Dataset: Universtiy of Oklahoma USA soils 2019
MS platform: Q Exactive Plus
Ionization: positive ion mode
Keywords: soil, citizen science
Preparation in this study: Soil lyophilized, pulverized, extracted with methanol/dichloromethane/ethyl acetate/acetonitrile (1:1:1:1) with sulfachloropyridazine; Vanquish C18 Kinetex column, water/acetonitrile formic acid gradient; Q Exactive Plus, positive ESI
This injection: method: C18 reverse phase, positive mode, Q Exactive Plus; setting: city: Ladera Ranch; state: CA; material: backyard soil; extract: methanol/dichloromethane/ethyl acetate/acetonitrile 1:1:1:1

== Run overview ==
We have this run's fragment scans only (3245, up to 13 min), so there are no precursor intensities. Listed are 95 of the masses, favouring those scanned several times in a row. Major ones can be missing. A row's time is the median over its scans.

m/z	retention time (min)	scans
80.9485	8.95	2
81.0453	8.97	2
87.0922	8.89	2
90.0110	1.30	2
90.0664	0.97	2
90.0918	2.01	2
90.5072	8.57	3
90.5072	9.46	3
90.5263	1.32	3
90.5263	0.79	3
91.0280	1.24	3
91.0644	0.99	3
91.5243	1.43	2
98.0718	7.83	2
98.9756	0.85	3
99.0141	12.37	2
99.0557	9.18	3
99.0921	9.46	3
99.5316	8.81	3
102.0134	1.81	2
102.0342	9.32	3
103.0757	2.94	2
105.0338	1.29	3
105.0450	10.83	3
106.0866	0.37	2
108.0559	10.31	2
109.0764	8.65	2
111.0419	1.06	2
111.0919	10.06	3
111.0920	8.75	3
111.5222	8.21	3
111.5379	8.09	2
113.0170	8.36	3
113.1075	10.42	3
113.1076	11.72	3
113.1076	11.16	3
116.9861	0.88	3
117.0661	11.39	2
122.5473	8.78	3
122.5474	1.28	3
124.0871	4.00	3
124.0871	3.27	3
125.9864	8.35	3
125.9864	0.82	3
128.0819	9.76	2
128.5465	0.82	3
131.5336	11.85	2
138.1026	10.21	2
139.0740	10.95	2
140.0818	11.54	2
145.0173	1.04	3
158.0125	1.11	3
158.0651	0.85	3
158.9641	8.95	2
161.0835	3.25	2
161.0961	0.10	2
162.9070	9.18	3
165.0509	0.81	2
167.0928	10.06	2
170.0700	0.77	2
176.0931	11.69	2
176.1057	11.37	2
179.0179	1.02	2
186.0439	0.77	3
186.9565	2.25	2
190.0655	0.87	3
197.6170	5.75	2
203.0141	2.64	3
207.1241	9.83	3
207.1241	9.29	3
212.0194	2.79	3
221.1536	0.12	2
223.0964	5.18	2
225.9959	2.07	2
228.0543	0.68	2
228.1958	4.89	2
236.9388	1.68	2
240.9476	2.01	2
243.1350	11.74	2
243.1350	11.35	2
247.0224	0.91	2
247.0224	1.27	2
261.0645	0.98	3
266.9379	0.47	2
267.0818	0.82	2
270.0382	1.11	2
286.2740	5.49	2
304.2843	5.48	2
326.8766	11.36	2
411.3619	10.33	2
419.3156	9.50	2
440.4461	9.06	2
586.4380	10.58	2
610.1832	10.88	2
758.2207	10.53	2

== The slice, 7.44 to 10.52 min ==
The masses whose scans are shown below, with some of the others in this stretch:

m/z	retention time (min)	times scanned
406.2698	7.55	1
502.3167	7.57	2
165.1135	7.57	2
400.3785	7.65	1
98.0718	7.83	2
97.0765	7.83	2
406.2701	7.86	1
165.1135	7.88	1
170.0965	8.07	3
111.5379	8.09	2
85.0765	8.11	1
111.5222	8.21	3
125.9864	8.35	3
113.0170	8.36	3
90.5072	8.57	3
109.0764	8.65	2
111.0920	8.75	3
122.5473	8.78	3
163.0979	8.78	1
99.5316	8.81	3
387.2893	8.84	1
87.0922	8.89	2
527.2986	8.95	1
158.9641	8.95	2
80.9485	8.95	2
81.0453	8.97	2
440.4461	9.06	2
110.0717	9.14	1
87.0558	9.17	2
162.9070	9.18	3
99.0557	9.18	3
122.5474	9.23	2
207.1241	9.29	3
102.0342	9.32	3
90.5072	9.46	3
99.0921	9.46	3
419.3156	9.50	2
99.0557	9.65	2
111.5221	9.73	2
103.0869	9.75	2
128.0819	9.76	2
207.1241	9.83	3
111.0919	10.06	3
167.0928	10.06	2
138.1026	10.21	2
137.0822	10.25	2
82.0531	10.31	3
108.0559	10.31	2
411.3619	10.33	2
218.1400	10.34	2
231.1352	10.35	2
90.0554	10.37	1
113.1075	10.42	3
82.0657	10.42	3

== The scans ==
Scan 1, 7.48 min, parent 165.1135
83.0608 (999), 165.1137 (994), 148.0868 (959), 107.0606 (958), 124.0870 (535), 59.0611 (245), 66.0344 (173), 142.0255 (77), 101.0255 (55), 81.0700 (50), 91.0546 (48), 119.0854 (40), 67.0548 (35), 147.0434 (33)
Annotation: The ion is C8H13N4+. Estimated probability 1.00.
Peak assignments:
  59.0611 = C2H7N2+
  66.0344 = C4H4N+
  81.0700 = C6H9+
  83.0608 = C4H7N2+
  107.0606 = C6H7N2+
  124.0870 = C6H10N3+
  148.0868 = C8H10N3+
  165.1137 = precursor

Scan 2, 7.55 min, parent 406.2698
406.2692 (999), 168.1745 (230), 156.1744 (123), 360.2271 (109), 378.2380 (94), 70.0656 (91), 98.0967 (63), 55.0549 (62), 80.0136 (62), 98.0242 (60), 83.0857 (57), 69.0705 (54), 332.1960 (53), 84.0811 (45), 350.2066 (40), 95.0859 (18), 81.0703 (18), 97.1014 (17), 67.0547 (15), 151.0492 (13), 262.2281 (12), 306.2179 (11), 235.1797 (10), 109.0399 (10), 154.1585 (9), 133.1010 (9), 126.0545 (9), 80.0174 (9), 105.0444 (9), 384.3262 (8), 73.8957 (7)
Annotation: Likely formula C22H35N3O4 ([M+H]+, ion C22H36N3O4+). Estimated probability 0.76.
Peak assignments:
  55.0549 = C4H7+
  67.0547 = C5H7+
  69.0705 = C5H9+
  70.0656 = C4H8N+
  80.0136 = C4H2NO+
  81.0703 = C6H9+
  83.0857 = C6H11+
  84.0811 = C5H10N+
  95.0859 = C7H11+
  97.1014 = C7H13+
  98.0242 = C4H4NO2+
  98.0967 = C6H12N+
  109.0399 = C5H5N2O+
  133.1010 = C10H13+
  154.1585 = C10H20N+
  156.1744 = C10H22N+
  168.1745 = C11H22N+
  262.2281 = C16H28N3+
  306.2179 = C17H28N3O2+
  406.2692 = precursor

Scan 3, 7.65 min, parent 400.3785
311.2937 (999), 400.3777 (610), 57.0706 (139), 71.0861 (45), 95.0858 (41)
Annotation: Likely formula C24H50NO3 ([M]+, ion C24H50NO3+).

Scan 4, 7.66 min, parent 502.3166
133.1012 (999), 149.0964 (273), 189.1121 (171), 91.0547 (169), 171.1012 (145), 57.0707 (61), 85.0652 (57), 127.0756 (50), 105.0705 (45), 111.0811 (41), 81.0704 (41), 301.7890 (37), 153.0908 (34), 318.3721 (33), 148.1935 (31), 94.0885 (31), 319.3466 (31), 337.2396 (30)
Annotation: Level 3: C29H40O6 | [M+NH4]+ | CCCc1ccc(C2OC(C(O)CO)C3OC(c4ccc(CCC)cc4)OC(CCC)C3O2)cc1 or isomer. Class: Benzenoids > Benzene and substituted derivatives.
Peak assignments:
  85.0652 = C5H9O+
  91.0547 = C7H7+
  105.0705 = C8H9+
  133.1012 = C10H13+
  149.0964 = C10H13O+
  153.0908 = C9H13O2+
  171.1012 = C9H15O3+
  189.1121 = C9H17O4+

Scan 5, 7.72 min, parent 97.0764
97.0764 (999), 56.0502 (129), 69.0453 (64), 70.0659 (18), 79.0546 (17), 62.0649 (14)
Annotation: The ion is C5H9N2+. Estimated probability 1.00. Class: Azoles.
Peak assignments:
  56.0502 = C3H6N+
  69.0453 = C3H5N2+
  70.0659 = C4H8N+
  97.0764 = precursor

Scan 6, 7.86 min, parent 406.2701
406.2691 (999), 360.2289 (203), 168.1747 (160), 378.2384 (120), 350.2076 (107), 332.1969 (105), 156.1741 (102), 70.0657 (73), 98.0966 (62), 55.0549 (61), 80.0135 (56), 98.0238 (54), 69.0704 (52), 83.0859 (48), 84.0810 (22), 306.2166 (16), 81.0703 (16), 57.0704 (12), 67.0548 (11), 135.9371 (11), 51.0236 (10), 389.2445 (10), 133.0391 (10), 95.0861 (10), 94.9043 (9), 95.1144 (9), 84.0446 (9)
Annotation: Likely formula C22H35N3O4 ([M+H]+, ion C22H36N3O4+). Estimated probability 0.76.
Peak assignments:
  51.0236 = C4H3+
  55.0549 = C4H7+
  57.0704 = C4H9+
  67.0548 = C5H7+
  69.0704 = C5H9+
  70.0657 = C4H8N+
  80.0135 = C4H2NO+
  81.0703 = C6H9+
  83.0859 = C6H11+
  84.0446 = C4H6NO+
  84.0810 = C5H10N+
  95.0861 = C7H11+
  98.0238 = C4H4NO2+
  98.0966 = C6H12N+
  133.0391 = C7H5N2O+
  156.1741 = C10H22N+
  168.1747 = C11H22N+
  332.1969 = C18H26N3O3+
  350.2076 = C18H28N3O4+
  360.2289 = C20H30N3O3+
  378.2384 = C20H32N3O4+
  389.2445 = C22H33N2O4+
  406.2691 = precursor

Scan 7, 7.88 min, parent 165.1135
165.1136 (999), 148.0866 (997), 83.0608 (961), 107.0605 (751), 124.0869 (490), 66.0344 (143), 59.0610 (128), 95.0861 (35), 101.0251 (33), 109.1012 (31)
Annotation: The ion is C8H13N4+. Estimated probability 1.00.
Peak assignments:
  59.0610 = C2H7N2+
  66.0344 = C4H4N+
  83.0608 = C4H7N2+
  107.0605 = C6H7N2+
  124.0869 = C6H10N3+
  148.0866 = C8H10N3+
  165.1136 = precursor

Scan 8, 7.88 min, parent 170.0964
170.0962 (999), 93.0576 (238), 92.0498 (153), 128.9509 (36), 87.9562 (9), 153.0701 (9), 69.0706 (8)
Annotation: The ion is C12H12N+. Estimated probability 1.00. Class: Benzene and substituted derivatives.
Peak assignments:
  92.0498 = C6H6N+
  93.0576 = C6H7N+•
  170.0962 = precursor

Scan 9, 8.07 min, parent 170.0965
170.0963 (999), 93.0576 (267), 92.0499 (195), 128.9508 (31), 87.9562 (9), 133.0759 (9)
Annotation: The ion is C12H12N+. Estimated probability 1.00. Class: Benzene and substituted derivatives.
Peak assignments:
  92.0499 = C6H6N+
  93.0576 = C6H7N+•
  170.0963 = precursor

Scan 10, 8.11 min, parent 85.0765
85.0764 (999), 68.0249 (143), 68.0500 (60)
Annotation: Likely formula C4H8N2 ([M+H]+, ion C4H9N2+).

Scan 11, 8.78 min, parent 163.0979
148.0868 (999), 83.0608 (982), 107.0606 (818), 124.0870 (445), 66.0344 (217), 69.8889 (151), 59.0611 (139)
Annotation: The ion is C8H11N4+. Estimated probability 0.97.
Peak assignments:
  59.0611 = C2H7N2+
  66.0344 = C4H4N+
  83.0608 = C4H7N2+
  107.0606 = C6H7N2+
  124.0870 = C6H10N3+

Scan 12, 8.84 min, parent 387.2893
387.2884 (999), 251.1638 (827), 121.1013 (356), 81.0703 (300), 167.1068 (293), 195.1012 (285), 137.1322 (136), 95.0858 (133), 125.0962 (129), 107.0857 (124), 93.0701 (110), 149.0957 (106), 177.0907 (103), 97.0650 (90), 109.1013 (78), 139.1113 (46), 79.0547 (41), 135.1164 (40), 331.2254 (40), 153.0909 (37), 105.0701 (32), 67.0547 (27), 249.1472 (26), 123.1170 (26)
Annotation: Likely formula C25H38O3 ([M+H]+, ion C25H39O3+). Estimated probability 0.76.
Peak assignments:
  79.0547 = C6H7+
  81.0703 = C6H9+
  93.0701 = C7H9+
  95.0858 = C7H11+
  97.0650 = C6H9O+
  107.0857 = C8H11+
  109.1013 = C8H13+
  121.1013 = C9H13+
  125.0962 = C8H13O+
  135.1164 = C10H15+
  137.1322 = C10H17+
  139.1113 = C9H15O+
  149.0957 = C10H13O+
  153.0909 = C9H13O2+
  167.1068 = C10H15O2+
  177.0907 = C11H13O2+
  195.1012 = C11H15O3+
  251.1638 = C15H23O3+
  387.2884 = precursor
Chance of each structure for C25H38O3 [M+H]+:
  11% CC(C)CC(CC1=CCC2CC1C2(C)C)C1C(=O)C(C)(C)C(=O)C(C)(C)C1=O
  7% CC(C)CC1CC2(CC3CC(C2)C3(C)C)OC2=C1C(=O)C(C)(C)C(=O)C2(C)C
  6% C=CC1(CCC=C(C)C)CC(CC(C)C)C2=C(O1)C(C)(C)C(=O)C(C)(C)C2=O
  4% CC(C)=CCCC1=CCC2(C(=O)C(C)(C)C(=O)C(C)(C)C2=O)C(CC(C)C)C1
  3% CC(C)CC1C2=C(OC3(C)C=CC(C(C)C)CC13)C(C)(C)C(=O)C(C)(C)C2=O
  69% something else

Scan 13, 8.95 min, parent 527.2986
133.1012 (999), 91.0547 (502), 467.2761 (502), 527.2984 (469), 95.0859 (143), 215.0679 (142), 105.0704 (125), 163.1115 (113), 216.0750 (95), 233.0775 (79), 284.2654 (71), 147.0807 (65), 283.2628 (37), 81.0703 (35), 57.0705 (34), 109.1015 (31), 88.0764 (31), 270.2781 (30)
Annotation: Small ions: 133.1012 C10H13+, 105.0704 C8H9+, 95.0859 C7H11+, 91.0547 C7H7+.

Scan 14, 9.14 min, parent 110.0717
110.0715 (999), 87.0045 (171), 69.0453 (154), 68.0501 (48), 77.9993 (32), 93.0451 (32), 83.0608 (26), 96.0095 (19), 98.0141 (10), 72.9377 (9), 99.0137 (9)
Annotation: Ion formula probably C5H8N3+. Estimated probability 0.76.
Peak assignments:
  68.0501 = C4H6N+
  69.0453 = C3H5N2+
  83.0608 = C4H7N2+
  93.0451 = C5H5N2+
  110.0715 = precursor

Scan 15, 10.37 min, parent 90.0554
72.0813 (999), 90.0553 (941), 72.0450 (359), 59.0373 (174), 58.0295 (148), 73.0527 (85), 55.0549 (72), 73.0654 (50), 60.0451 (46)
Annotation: Ion formula probably C3H8NO2+.

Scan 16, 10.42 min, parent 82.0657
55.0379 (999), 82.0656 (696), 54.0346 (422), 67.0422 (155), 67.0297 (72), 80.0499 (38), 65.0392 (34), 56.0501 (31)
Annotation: Likely formula C5H7N ([M+H]+, ion C5H8N+).

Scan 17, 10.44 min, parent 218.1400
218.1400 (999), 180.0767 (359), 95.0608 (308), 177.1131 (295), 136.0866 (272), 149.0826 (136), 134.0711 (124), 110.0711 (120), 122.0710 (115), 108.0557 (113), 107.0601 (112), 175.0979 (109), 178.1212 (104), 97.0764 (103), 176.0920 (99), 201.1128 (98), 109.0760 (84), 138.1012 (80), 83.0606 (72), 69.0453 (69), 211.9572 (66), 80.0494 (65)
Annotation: Ion formula probably C11H16N5+. Estimated probability 0.76.
Peak assignments:
  69.0453 = C3H5N2+
  80.0494 = C5H6N+
  83.0606 = C4H7N2+
  95.0608 = C5H7N2+
  97.0764 = C5H9N2+
  107.0601 = C6H7N2+
  108.0557 = C5H6N3+
  109.0760 = C6H9N2+
  110.0711 = C5H8N3+
  122.0710 = C6H8N3+
  134.0711 = C7H8N3+
  136.0866 = C7H10N3+
  149.0826 = C7H9N4+
  175.0979 = C9H11N4+
  178.1212 = C9H14N4+•
  218.1400 = precursor

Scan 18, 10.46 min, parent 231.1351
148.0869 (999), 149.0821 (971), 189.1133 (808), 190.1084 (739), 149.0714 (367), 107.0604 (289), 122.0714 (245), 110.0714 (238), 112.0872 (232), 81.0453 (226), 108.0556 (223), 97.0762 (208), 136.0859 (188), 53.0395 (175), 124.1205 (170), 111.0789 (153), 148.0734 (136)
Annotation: Candidate ion formulas, none certain: C11H15N6+ 0.61. Under C11H15N6+: assigned product ions: 190.1084 C9H12N5+, 189.1133 C10H13N4+, 149.0821 C7H9N4+, 148.0869 C8H10N3+, 122.0714 C6H8N3+, 112.0872 C5H10N3+, 110.0714 C5H8N3+, 108.0556 C5H6N3+, 107.0604 C6H7N2+, 97.0762 C5H9N2+, 81.0453 C4H5N2+, 53.0395 C4H5+.

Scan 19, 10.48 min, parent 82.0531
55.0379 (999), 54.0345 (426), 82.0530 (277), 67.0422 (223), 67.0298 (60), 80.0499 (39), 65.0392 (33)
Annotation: Small ions: 67.0298 C3H3N2+, 54.0345 C3H4N+.

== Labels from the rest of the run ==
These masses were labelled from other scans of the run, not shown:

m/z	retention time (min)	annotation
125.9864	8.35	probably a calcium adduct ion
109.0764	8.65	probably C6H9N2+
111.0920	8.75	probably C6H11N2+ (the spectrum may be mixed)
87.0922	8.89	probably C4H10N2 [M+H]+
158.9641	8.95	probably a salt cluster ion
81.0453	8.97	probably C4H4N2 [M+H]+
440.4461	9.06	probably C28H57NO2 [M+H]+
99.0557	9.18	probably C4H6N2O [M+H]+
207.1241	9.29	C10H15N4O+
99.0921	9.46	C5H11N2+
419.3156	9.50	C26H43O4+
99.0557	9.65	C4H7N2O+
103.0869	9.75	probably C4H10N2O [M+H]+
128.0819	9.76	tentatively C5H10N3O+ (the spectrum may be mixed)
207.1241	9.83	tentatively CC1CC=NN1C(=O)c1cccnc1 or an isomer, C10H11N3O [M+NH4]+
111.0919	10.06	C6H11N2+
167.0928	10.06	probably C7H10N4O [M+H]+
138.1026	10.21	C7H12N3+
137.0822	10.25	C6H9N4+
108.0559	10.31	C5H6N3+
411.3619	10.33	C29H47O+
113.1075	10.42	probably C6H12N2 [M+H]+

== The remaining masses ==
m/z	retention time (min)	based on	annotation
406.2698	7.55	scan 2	probably C22H35N3O4 [M+H]+
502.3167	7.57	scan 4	tentatively CCCc1ccc(C2OC(C(O)CO)C3OC(c4ccc(CCC)cc4)OC(CCC)C3O2)cc1 or an isomer, C29H40O6 [M+NH4]+
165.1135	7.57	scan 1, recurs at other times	C8H13N4+ (perhaps background, or a peak's tail)
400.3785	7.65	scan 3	probably C24H50NO3 [M]+
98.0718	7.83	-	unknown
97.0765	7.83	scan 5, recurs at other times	C5H9N2+ (perhaps background, or a peak's tail)
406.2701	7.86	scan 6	probably C22H35N3O4 [M+H]+
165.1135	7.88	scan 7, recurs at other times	C8H13N4+ (perhaps background, or a peak's tail)
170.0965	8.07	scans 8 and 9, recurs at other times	C12H12N+ (perhaps background, or a peak's tail)
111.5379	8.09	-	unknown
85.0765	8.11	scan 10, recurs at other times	probably C4H8N2 [M+H]+ (perhaps background, or a peak's tail)
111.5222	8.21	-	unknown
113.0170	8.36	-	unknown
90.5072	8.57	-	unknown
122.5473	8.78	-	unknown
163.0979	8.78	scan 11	C8H11N4+
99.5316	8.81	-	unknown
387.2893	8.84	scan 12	probably C25H38O3 [M+H]+
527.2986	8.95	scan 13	unknown
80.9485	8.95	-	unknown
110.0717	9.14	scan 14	tentatively C5H8N3+
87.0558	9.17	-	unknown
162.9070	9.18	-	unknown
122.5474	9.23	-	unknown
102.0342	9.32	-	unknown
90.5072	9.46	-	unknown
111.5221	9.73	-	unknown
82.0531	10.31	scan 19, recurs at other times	unknown (perhaps background, or a peak's tail)
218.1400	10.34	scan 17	tentatively C11H16N5+
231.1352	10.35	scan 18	unknown
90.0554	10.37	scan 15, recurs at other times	tentatively C3H8NO2+ (perhaps background, or a peak's tail)
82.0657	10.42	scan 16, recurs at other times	probably C5H7N [M+H]+ (perhaps background, or a peak's tail)